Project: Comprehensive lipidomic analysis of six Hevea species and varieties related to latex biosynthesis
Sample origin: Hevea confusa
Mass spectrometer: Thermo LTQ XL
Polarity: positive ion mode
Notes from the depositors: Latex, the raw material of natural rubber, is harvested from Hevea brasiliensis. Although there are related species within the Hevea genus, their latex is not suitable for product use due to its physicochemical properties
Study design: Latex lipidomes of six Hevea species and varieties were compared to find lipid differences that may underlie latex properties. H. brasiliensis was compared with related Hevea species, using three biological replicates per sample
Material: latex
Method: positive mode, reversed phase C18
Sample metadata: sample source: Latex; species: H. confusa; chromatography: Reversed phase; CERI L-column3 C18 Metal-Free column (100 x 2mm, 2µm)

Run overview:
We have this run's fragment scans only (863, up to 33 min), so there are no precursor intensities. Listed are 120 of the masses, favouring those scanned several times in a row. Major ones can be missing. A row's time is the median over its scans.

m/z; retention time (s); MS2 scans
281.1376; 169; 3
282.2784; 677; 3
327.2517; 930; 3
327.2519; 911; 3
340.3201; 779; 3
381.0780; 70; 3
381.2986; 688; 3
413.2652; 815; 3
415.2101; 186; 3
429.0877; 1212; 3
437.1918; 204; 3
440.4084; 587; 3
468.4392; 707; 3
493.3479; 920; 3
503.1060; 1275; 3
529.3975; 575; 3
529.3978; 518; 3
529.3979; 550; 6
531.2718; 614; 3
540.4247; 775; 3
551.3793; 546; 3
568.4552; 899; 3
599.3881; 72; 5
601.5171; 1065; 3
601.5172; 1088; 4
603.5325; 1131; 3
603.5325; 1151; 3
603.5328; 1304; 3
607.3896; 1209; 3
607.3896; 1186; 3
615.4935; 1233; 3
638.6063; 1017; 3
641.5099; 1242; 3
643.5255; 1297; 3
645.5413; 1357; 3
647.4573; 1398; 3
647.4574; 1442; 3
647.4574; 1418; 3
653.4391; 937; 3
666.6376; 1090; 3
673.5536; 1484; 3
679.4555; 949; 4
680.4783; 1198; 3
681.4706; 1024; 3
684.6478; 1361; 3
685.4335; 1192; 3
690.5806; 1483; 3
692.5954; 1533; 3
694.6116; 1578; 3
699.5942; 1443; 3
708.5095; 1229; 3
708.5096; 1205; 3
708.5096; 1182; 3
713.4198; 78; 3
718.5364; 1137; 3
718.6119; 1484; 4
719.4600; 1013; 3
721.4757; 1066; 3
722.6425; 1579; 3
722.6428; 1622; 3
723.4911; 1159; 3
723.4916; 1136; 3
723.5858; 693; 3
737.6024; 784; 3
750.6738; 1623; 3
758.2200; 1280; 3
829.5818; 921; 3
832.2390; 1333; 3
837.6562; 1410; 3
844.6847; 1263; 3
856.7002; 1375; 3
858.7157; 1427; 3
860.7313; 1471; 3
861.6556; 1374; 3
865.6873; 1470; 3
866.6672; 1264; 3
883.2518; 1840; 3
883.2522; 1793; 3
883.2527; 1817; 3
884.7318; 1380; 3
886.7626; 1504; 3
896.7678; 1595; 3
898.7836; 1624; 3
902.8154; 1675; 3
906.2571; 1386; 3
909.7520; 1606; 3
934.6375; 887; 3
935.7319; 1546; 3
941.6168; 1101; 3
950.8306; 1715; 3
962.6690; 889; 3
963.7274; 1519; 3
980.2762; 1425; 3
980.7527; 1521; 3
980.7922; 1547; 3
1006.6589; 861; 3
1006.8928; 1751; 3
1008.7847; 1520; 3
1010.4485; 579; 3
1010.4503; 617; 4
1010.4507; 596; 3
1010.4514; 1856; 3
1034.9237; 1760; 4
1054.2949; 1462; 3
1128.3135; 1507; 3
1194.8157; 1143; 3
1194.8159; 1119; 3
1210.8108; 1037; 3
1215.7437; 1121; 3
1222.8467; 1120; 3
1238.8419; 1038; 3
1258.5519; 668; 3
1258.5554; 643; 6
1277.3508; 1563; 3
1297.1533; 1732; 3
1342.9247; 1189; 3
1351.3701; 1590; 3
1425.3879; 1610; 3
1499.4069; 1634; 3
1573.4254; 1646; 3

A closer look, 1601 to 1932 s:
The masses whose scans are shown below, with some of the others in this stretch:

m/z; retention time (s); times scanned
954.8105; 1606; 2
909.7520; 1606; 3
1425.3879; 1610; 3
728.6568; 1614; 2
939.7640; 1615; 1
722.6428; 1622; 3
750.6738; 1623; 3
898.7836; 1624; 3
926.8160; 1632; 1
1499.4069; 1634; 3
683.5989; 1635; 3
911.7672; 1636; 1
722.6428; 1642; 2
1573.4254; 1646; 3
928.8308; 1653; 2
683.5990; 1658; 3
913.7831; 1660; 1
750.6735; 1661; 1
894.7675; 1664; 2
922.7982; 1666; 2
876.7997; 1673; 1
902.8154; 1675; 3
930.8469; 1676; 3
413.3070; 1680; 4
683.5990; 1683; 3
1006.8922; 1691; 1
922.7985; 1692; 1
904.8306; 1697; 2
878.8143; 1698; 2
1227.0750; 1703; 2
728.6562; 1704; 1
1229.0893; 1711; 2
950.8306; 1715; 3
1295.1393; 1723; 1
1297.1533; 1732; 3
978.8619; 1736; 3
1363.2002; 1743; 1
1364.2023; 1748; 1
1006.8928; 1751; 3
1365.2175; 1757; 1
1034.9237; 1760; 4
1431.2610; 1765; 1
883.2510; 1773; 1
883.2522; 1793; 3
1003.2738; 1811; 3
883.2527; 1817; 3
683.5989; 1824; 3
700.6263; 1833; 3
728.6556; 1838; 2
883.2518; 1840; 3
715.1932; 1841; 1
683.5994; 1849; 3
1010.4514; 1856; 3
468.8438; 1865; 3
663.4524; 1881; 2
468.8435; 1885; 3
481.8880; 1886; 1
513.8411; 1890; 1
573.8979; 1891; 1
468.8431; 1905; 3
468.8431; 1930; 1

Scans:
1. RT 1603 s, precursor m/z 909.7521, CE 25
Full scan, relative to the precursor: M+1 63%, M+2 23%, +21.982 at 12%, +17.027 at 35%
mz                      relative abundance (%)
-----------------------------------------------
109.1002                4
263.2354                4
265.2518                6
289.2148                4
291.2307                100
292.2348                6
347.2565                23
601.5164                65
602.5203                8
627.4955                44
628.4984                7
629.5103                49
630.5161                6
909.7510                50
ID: C58H101O7+; most likely C58H100O7 as [M+H]+. No structure assigned. Class: Glycerolipids.
Assigned peaks: 109.1002 C8H13+ | 265.2518 C18H33O+ | 291.2307 C19H31O2+ | 347.2565 C22H35O3+ | 601.5164 C39H69O4+ | 627.4955 C40H67O5+ | 629.5103 C40H69O5+ | 909.7510 precursor
Possible structures for C58H100O7 [M+H]+ (probability): CCCCCC=CCC=CCCCCCCCC(=O)OC(COC(=O)CCCCCCCC=CCCCCCCCC)COC(=O)CCCCCCCCc1oc(CCCCC)cc1C (in silico): 17% | not listed: 83%

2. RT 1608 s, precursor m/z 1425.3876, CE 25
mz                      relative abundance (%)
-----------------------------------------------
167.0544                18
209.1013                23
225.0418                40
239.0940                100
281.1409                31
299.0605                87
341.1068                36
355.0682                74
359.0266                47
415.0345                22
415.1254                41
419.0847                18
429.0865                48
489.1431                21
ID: Likely siloxane background ion.

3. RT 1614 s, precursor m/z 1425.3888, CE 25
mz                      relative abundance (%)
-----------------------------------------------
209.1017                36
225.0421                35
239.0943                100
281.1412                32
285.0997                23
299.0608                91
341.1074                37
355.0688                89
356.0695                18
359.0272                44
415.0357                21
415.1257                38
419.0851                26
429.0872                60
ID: Likely siloxane background ion.

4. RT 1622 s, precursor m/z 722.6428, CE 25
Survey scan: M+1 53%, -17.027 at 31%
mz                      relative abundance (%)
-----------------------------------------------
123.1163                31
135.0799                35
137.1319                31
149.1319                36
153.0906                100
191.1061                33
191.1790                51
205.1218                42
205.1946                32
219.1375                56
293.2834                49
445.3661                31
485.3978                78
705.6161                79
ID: C48H84NO3+; most likely C48H80O3 as [M+NH4]+. No structure assigned.
Assigned peaks: 123.1163 C9H15+ | 135.0799 C9H11O+ | 137.1319 C10H17+ | 149.1319 C11H17+ | 153.0906 C9H13O2+ | 191.1061 C12H15O2+ | 191.1790 C14H23+ | 205.1218 C13H17O2+ | 205.1946 C15H25+ | 219.1375 C14H19O2+ | 445.3661 C29H49O3+ | 485.3978 C32H53O3+ | 705.6161 C48H81O3+ (loss of NH3)

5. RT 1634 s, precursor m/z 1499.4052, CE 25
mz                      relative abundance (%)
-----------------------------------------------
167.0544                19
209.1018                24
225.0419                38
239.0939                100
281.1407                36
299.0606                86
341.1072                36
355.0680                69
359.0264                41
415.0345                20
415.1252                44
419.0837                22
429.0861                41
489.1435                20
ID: Likely siloxane background ion.

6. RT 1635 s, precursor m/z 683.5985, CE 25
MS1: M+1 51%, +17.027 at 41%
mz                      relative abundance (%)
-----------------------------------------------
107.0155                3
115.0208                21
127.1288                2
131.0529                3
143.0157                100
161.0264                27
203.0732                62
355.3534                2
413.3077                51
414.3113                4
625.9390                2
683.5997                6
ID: Tentatively octadecyl 3-(3-octadecoxy-3-oxopropyl)sulfanylpropanoate, CCCCCCCCCCCCCCCCCCOC(=O)CCSCCC(=O)OCCCCCCCCCCCCCCCCCC or a related isomer (C42H82O4S, [M+H]+).
Assigned peaks: 115.0208 C5H7OS+ | 143.0157 C6H7O2S+ | 161.0264 C6H9O3S+ | 203.0732 C9H15O3S+ | 683.5997 precursor

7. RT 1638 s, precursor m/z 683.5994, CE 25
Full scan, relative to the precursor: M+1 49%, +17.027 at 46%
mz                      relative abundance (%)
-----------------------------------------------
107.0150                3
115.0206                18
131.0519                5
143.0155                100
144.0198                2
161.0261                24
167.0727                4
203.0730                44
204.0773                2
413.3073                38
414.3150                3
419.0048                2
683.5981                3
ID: Tentatively octadecyl 3-(3-octadecoxy-3-oxopropyl)sulfanylpropanoate, CCCCCCCCCCCCCCCCCCOC(=O)CCSCCC(=O)OCCCCCCCCCCCCCCCCCC or a related isomer (C42H82O4S, [M+H]+).
Assigned peaks: 115.0206 C5H7OS+ | 131.0519 C6H11OS+ | 143.0155 C6H7O2S+ | 161.0261 C6H9O3S+ | 167.0727 C6H15O3S+ | 203.0730 C9H15O3S+ | 413.3073 C24H45O3S+ | 683.5981 precursor

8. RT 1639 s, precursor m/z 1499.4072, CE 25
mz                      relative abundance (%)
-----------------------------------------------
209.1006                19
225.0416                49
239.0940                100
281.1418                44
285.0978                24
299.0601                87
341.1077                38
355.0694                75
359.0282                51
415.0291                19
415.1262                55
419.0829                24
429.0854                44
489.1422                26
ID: Likely siloxane background ion.

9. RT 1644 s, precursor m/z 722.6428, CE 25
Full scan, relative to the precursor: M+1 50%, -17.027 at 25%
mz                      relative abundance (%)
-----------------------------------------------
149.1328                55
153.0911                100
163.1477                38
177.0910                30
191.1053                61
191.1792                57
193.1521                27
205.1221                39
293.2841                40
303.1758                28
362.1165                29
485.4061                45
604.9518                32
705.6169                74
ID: The ion is C48H84NO3+. This scan alone may not settle the call.

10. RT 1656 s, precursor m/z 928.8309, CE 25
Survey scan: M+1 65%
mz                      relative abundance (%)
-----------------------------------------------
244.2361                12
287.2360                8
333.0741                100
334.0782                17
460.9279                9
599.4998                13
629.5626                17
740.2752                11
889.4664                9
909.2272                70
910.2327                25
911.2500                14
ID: The ion is C59H110NO6+. This scan alone may not settle the call.

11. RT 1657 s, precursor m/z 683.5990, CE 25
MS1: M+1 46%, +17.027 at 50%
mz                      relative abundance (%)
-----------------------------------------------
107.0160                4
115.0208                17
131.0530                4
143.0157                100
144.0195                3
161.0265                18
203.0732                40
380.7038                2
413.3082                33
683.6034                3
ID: Tentatively octadecyl 3-(3-octadecoxy-3-oxopropyl)sulfanylpropanoate, CCCCCCCCCCCCCCCCCCOC(=O)CCSCCC(=O)OCCCCCCCCCCCCCCCCCC or a related isomer (C42H82O4S, [M+H]+).
Assigned peaks: 107.0160 C3H7O2S+ | 115.0208 C5H7OS+ | 143.0157 C6H7O2S+ | 161.0265 C6H9O3S+ | 203.0732 C9H15O3S+ | 683.6034 precursor

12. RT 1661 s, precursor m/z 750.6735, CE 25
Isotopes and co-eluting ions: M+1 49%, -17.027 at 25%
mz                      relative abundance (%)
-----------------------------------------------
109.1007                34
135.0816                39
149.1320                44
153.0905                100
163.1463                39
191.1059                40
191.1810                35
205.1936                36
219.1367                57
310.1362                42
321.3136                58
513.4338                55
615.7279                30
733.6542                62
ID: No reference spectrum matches. No confident formula.

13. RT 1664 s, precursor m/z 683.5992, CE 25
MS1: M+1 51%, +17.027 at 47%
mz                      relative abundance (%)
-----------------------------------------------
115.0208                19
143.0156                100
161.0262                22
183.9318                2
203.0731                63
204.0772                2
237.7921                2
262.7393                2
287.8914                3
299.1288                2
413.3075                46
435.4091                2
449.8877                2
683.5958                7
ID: Tentatively octadecyl 3-(3-octadecoxy-3-oxopropyl)sulfanylpropanoate, CCCCCCCCCCCCCCCCCCOC(=O)CCSCCC(=O)OCCCCCCCCCCCCCCCCCC or a related isomer (C42H82O4S, [M+H]+).
Assigned peaks: 115.0208 C5H7OS+ | 143.0156 C6H7O2S+ | 161.0262 C6H9O3S+ | 203.0731 C9H15O3S+ | 413.3075 C24H45O3S+ | 683.5958 precursor

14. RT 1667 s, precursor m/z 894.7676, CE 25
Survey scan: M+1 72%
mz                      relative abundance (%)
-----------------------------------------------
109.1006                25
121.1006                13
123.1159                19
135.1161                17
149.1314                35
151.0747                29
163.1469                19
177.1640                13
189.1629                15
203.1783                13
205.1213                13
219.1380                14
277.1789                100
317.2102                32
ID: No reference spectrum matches. No confident formula.

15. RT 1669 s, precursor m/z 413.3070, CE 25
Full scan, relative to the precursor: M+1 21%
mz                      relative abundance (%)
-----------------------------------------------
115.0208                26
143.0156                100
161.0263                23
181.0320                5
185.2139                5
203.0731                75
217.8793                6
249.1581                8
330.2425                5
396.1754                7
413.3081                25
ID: Best ion formula, uncertain: C24H45O3S+. Possibly formed in the source.
Assigned peaks: 115.0208 C5H7OS+ | 143.0156 C6H7O2S+ | 161.0263 C6H9O3S+ | 203.0731 C9H15O3S+ | 413.3081 precursor

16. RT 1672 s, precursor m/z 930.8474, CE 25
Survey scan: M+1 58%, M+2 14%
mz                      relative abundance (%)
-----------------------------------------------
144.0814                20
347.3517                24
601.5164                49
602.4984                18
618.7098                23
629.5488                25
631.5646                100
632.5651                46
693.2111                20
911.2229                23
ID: C59H112NO6+; most likely C59H108O6 as [M+NH4]+. No structure assigned.
Assigned peaks: 601.5164 C39H69O4+ | 629.5488 C41H73O4+ | 631.5646 C41H75O4+

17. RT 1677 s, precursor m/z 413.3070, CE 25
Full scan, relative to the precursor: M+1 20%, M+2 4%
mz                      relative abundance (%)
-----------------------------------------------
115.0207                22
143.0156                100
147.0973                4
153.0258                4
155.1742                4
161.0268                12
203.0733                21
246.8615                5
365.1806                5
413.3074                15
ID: Best ion formula, uncertain: C24H45O3S+. Possibly formed in the source.
Assigned peaks: 115.0207 C5H7OS+ | 143.0156 C6H7O2S+ | 161.0268 C6H9O3S+ | 203.0733 C9H15O3S+ | 413.3074 precursor

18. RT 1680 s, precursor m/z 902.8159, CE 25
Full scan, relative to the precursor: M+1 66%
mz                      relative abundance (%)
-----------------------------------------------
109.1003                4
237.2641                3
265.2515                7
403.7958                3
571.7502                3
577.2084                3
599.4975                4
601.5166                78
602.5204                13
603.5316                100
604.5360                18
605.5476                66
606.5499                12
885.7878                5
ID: Level 3: TG 54:3 | C57H104O6 | [M+NH4]+.
Assigned peaks: 109.1003 C8H13+ | 265.2515 C18H33O+ | 601.5166 C39H69O4+ | 603.5316 C39H71O4+ | 605.5476 C39H73O4+ | 885.7878 C57H105O6+ (loss of NH3)

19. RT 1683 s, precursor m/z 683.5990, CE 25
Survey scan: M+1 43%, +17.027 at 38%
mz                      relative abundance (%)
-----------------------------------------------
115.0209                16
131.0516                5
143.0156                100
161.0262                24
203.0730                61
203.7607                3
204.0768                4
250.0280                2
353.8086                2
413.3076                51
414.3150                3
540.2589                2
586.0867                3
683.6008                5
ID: Tentatively octadecyl 3-(3-octadecoxy-3-oxopropyl)sulfanylpropanoate, CCCCCCCCCCCCCCCCCCOC(=O)CCSCCC(=O)OCCCCCCCCCCCCCCCCCC or a related isomer (C42H82O4S, [M+H]+).
Assigned peaks: 115.0209 C5H7OS+ | 131.0516 C6H11OS+ | 143.0156 C6H7O2S+ | 161.0262 C6H9O3S+ | 203.0730 C9H15O3S+ | 413.3076 C24H45O3S+ | 683.6008 precursor

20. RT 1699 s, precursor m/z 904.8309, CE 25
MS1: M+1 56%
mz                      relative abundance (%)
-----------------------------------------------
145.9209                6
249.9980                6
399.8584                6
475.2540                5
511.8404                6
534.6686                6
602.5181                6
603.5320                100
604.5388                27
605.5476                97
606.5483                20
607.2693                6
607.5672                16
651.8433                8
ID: triacylglycerol; TG 54:2; C57H106O6; [M+NH4]+. Sum composition; the individual chains are not resolved.
Assigned peaks: 603.5320 C39H71O4+ | 604.5388 C39H72O4+• | 605.5476 C39H73O4+

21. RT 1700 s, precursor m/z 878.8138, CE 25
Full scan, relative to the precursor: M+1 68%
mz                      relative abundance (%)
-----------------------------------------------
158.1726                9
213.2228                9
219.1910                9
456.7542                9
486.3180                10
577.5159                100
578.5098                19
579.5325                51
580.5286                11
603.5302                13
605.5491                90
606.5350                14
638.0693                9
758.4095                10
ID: triacylglycerol; TG 52:1; C55H104O6; [M+NH4]+.
Assigned peaks: 577.5159 C37H69O4+ | 578.5098 C36H68NO4+ | 579.5325 C37H71O4+ | 580.5286 C36H70NO4+ | 605.5491 C39H73O4+

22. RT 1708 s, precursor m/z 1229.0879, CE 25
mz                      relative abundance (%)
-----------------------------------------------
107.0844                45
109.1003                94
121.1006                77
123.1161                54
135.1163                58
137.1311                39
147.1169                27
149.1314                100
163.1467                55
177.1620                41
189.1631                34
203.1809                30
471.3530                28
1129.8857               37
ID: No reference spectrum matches. No confident formula.

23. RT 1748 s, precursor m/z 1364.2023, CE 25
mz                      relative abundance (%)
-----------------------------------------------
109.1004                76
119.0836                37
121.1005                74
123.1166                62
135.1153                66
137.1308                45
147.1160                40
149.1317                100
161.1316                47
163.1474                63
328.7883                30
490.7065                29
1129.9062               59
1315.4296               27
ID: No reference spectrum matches. No confident formula.

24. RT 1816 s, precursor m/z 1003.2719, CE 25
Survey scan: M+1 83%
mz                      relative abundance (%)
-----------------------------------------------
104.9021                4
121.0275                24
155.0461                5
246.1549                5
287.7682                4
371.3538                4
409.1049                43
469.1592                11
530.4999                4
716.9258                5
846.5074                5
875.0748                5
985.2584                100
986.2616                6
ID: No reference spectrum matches. No confident formula. Neutral losses: H2O to 985.2584.

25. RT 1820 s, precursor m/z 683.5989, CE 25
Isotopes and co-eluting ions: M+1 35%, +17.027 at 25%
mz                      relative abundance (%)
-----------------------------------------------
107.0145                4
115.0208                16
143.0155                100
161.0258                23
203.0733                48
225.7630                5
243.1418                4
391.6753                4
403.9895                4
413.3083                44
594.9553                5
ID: Tentatively octadecyl 3-(3-octadecoxy-3-oxopropyl)sulfanylpropanoate, CCCCCCCCCCCCCCCCCCOC(=O)CCSCCC(=O)OCCCCCCCCCCCCCCCCCC or a related isomer (C42H82O4S, [M+H]+).
Assigned peaks: 115.0208 C5H7OS+ | 143.0155 C6H7O2S+ | 161.0258 C6H9O3S+ | 203.0733 C9H15O3S+

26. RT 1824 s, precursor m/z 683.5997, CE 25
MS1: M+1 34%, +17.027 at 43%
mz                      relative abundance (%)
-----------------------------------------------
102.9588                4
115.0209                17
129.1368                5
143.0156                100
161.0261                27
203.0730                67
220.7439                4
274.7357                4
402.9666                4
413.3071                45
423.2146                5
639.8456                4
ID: Tentatively octadecyl 3-(3-octadecoxy-3-oxopropyl)sulfanylpropanoate, CCCCCCCCCCCCCCCCCCOC(=O)CCSCCC(=O)OCCCCCCCCCCCCCCCCCC or a related isomer (C42H82O4S, [M+H]+).
Assigned peaks: 115.0209 C5H7OS+ | 143.0156 C6H7O2S+ | 161.0261 C6H9O3S+ | 203.0730 C9H15O3S+ | 413.3071 C24H45O3S+

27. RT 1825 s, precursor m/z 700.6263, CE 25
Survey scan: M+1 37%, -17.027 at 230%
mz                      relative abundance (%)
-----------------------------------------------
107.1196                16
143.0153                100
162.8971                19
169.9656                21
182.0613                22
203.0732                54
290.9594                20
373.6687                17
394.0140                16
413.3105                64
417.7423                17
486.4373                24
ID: Best ion formula, uncertain: C42H86NO4S+. This ion alone may not settle the call.

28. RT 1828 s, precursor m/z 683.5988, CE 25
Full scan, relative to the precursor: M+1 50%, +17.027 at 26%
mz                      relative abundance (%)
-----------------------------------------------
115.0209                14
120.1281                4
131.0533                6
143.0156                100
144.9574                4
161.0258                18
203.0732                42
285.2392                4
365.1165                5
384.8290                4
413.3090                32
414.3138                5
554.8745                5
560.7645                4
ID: Tentatively octadecyl 3-(3-octadecoxy-3-oxopropyl)sulfanylpropanoate, CCCCCCCCCCCCCCCCCCOC(=O)CCSCCC(=O)OCCCCCCCCCCCCCCCCCC or a related isomer (C42H82O4S, [M+H]+).
Assigned peaks: 115.0209 C5H7OS+ | 143.0156 C6H7O2S+ | 161.0258 C6H9O3S+ | 203.0732 C9H15O3S+

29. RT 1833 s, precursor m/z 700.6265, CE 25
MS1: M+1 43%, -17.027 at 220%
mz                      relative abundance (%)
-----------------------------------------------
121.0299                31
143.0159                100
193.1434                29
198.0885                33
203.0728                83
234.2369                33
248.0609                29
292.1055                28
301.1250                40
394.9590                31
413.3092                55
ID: Best ion formula, uncertain: C42H86NO4S+. This ion alone may not settle the call.

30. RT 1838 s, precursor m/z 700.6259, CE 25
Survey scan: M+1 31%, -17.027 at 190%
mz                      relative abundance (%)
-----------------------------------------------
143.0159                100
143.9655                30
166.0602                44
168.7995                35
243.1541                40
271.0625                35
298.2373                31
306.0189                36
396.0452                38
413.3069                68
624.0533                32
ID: Best ion formula, uncertain: C42H86NO4S+. This ion alone may not settle the call. Much of the strong signal is not assigned to this ion.

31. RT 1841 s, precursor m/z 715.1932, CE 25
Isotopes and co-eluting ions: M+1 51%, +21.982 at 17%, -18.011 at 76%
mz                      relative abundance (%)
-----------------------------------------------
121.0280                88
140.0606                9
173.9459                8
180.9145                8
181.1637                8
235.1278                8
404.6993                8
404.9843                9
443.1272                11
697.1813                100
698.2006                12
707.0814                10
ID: Formula C32H34BrF3N8O3 ([M+H]+), rings plus double bonds: 18. No structure assigned.
Assigned peaks: 140.0606 C6H7FN3+ | 235.1278 C15H17F2+ | 697.1813 C32H33BrF3N8O2+ (loss of H2O)

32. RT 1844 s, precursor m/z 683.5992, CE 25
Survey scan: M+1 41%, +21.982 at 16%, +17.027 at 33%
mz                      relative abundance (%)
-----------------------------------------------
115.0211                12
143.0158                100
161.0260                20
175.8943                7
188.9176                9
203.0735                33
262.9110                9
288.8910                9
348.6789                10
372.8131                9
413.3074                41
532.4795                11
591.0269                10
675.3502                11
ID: Tentatively octadecyl 3-(3-octadecoxy-3-oxopropyl)sulfanylpropanoate, CCCCCCCCCCCCCCCCCCOC(=O)CCSCCC(=O)OCCCCCCCCCCCCCCCCCC or a related isomer (C42H82O4S, [M+H]+).
Assigned peaks: 115.0211 C5H7OS+ | 143.0158 C6H7O2S+ | 161.0260 C6H9O3S+ | 203.0735 C9H15O3S+ | 413.3074 C24H45O3S+

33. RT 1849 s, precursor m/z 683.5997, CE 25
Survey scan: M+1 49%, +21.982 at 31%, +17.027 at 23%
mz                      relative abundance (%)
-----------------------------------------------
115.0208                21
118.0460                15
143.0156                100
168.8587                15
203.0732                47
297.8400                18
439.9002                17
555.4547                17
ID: Tentatively octadecyl 3-(3-octadecoxy-3-oxopropyl)sulfanylpropanoate, CCCCCCCCCCCCCCCCCCOC(=O)CCSCCC(=O)OCCCCCCCCCCCCCCCCCC or a related isomer (C42H82O4S, [M+H]+).
Assigned peaks: 115.0208 C5H7OS+ | 143.0156 C6H7O2S+ | 203.0732 C9H15O3S+

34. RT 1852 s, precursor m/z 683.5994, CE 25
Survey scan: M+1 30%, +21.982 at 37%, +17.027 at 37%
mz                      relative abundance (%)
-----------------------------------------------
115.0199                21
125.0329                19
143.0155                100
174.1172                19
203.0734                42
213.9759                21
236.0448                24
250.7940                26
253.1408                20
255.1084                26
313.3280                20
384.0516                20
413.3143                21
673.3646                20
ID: Tentatively octadecyl 3-(3-octadecoxy-3-oxopropyl)sulfanylpropanoate, CCCCCCCCCCCCCCCCCCOC(=O)CCSCCC(=O)OCCCCCCCCCCCCCCCCCC or a related isomer (C42H82O4S, [M+H]+). Much of the strong signal is not assigned to this ion.

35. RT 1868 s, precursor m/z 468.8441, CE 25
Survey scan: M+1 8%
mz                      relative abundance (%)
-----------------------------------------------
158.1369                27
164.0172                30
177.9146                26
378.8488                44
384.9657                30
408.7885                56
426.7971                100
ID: Likely inorganic or metal-containing ion.

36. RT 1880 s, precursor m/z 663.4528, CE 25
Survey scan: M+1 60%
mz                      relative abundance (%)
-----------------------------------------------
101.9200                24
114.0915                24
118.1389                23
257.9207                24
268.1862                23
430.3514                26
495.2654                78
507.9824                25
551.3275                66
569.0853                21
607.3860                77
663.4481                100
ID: The ion is C42H64O4P+.

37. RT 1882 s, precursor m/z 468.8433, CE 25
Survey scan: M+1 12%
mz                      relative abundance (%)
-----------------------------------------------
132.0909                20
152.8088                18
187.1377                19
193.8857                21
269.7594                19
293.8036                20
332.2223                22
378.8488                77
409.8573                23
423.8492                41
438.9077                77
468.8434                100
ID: Likely inorganic or metal-containing ion.

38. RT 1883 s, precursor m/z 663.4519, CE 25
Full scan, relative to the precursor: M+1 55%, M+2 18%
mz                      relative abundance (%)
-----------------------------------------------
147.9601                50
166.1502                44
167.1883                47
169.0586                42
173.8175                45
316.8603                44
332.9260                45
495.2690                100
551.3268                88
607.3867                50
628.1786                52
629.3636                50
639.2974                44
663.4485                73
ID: The ion is C42H64O4P+. This scan alone may not settle the call. Much of the strong signal is not assigned to this ion.

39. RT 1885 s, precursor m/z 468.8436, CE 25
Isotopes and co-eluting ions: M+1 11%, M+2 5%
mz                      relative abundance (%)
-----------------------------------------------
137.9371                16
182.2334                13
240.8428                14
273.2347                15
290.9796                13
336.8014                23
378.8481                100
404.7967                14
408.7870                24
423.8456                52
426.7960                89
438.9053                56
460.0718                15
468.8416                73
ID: Likely inorganic or metal-containing ion.

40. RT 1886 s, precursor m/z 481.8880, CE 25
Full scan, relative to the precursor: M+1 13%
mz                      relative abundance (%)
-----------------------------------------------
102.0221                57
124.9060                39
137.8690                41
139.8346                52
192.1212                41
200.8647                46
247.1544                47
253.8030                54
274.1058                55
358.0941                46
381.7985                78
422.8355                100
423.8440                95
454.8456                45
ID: Likely inorganic or metal-containing ion.

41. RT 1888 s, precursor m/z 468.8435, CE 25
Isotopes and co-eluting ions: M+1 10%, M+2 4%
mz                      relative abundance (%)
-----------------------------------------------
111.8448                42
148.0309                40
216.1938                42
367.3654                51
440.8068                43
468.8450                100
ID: Likely inorganic or metal-containing ion. This scan alone may not settle the call.

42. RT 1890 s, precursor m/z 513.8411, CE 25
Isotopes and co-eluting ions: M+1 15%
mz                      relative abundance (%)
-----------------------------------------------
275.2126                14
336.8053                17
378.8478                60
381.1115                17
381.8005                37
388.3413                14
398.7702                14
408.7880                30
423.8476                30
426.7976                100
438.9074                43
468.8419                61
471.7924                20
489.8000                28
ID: Likely inorganic or metal-containing ion.

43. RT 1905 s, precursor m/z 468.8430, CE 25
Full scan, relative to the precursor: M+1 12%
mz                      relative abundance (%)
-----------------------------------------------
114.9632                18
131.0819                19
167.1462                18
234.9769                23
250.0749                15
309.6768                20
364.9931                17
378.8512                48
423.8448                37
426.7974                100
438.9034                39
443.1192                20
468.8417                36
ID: Likely inorganic or metal-containing ion.

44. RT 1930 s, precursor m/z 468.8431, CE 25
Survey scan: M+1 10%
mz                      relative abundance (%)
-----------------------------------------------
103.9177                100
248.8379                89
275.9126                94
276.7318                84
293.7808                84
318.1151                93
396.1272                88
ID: Likely inorganic or metal-containing ion.

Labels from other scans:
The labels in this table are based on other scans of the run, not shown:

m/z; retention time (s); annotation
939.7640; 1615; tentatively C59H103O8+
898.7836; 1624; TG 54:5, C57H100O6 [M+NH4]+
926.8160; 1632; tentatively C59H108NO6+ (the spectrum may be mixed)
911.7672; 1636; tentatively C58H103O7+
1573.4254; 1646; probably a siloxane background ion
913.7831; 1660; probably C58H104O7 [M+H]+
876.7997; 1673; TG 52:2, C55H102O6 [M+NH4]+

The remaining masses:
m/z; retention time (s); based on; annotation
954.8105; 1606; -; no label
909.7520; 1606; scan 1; probably C58H100O7 [M+H]+
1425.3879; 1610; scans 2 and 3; probably a siloxane background ion
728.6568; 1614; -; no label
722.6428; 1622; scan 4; probably C48H80O3 [M+NH4]+
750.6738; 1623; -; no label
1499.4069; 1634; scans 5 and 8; probably a siloxane background ion
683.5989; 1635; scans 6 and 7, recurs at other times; tentatively octadecyl 3-(3-octadecoxy-3-oxopropyl)sulfanylpropanoate or an isomer, C42H82O4S [M+H]+, usually a lab contaminant (perhaps background, or a peak's tail)
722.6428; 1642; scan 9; probably C48H84NO3+
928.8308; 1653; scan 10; probably C59H110NO6+
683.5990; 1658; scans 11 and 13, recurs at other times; tentatively octadecyl 3-(3-octadecoxy-3-oxopropyl)sulfanylpropanoate or an isomer, C42H82O4S [M+H]+, usually a lab contaminant (perhaps background, or a peak's tail)
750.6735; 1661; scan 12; no label
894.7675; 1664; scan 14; no label
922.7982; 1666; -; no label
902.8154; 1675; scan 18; TG 54:3, C57H104O6 [M+NH4]+
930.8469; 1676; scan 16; probably C59H108O6 [M+NH4]+
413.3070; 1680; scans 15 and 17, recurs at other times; tentatively C24H45O3S+ (perhaps background, or a peak's tail)
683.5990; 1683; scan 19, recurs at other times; tentatively octadecyl 3-(3-octadecoxy-3-oxopropyl)sulfanylpropanoate or an isomer, C42H82O4S [M+H]+, usually a lab contaminant (perhaps background, or a peak's tail)
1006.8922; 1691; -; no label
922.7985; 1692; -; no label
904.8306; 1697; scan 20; TG 54:2, C57H106O6 [M+NH4]+
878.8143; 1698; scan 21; TG 52:1, C55H104O6 [M+NH4]+
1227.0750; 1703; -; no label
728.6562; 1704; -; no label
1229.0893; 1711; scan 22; no label
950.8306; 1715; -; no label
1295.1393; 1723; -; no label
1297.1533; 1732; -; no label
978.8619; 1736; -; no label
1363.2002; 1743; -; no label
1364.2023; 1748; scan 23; no label
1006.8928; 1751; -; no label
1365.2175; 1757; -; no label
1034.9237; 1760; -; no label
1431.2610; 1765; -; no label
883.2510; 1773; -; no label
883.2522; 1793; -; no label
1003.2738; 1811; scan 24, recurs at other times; no label (perhaps background, or a peak's tail)
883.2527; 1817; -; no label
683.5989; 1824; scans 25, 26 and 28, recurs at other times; tentatively octadecyl 3-(3-octadecoxy-3-oxopropyl)sulfanylpropanoate or an isomer, C42H82O4S [M+H]+, usually a lab contaminant (perhaps background, or a peak's tail)
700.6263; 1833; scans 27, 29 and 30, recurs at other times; tentatively C42H86NO4S+ (perhaps background, or a peak's tail)
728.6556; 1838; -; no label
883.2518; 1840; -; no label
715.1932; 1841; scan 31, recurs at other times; probably C32H34BrF3N8O3 [M+H]+ (perhaps background, or a peak's tail)
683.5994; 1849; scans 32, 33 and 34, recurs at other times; tentatively octadecyl 3-(3-octadecoxy-3-oxopropyl)sulfanylpropanoate or an isomer, C42H82O4S [M+H]+, usually a lab contaminant (perhaps background, or a peak's tail)
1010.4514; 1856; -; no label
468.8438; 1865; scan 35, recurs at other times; probably an inorganic or metal-containing ion (perhaps background, or a peak's tail)
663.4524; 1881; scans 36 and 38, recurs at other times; probably C42H64O4P+ (perhaps background, or a peak's tail)
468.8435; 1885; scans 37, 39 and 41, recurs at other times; probably an inorganic or metal-containing ion (perhaps background, or a peak's tail)
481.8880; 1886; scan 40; probably an inorganic or metal-containing ion
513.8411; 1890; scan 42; probably an inorganic or metal-containing ion
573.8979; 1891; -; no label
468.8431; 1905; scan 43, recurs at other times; probably an inorganic or metal-containing ion (perhaps background, or a peak's tail)
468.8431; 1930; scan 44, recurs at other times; probably an inorganic or metal-containing ion (perhaps background, or a peak's tail)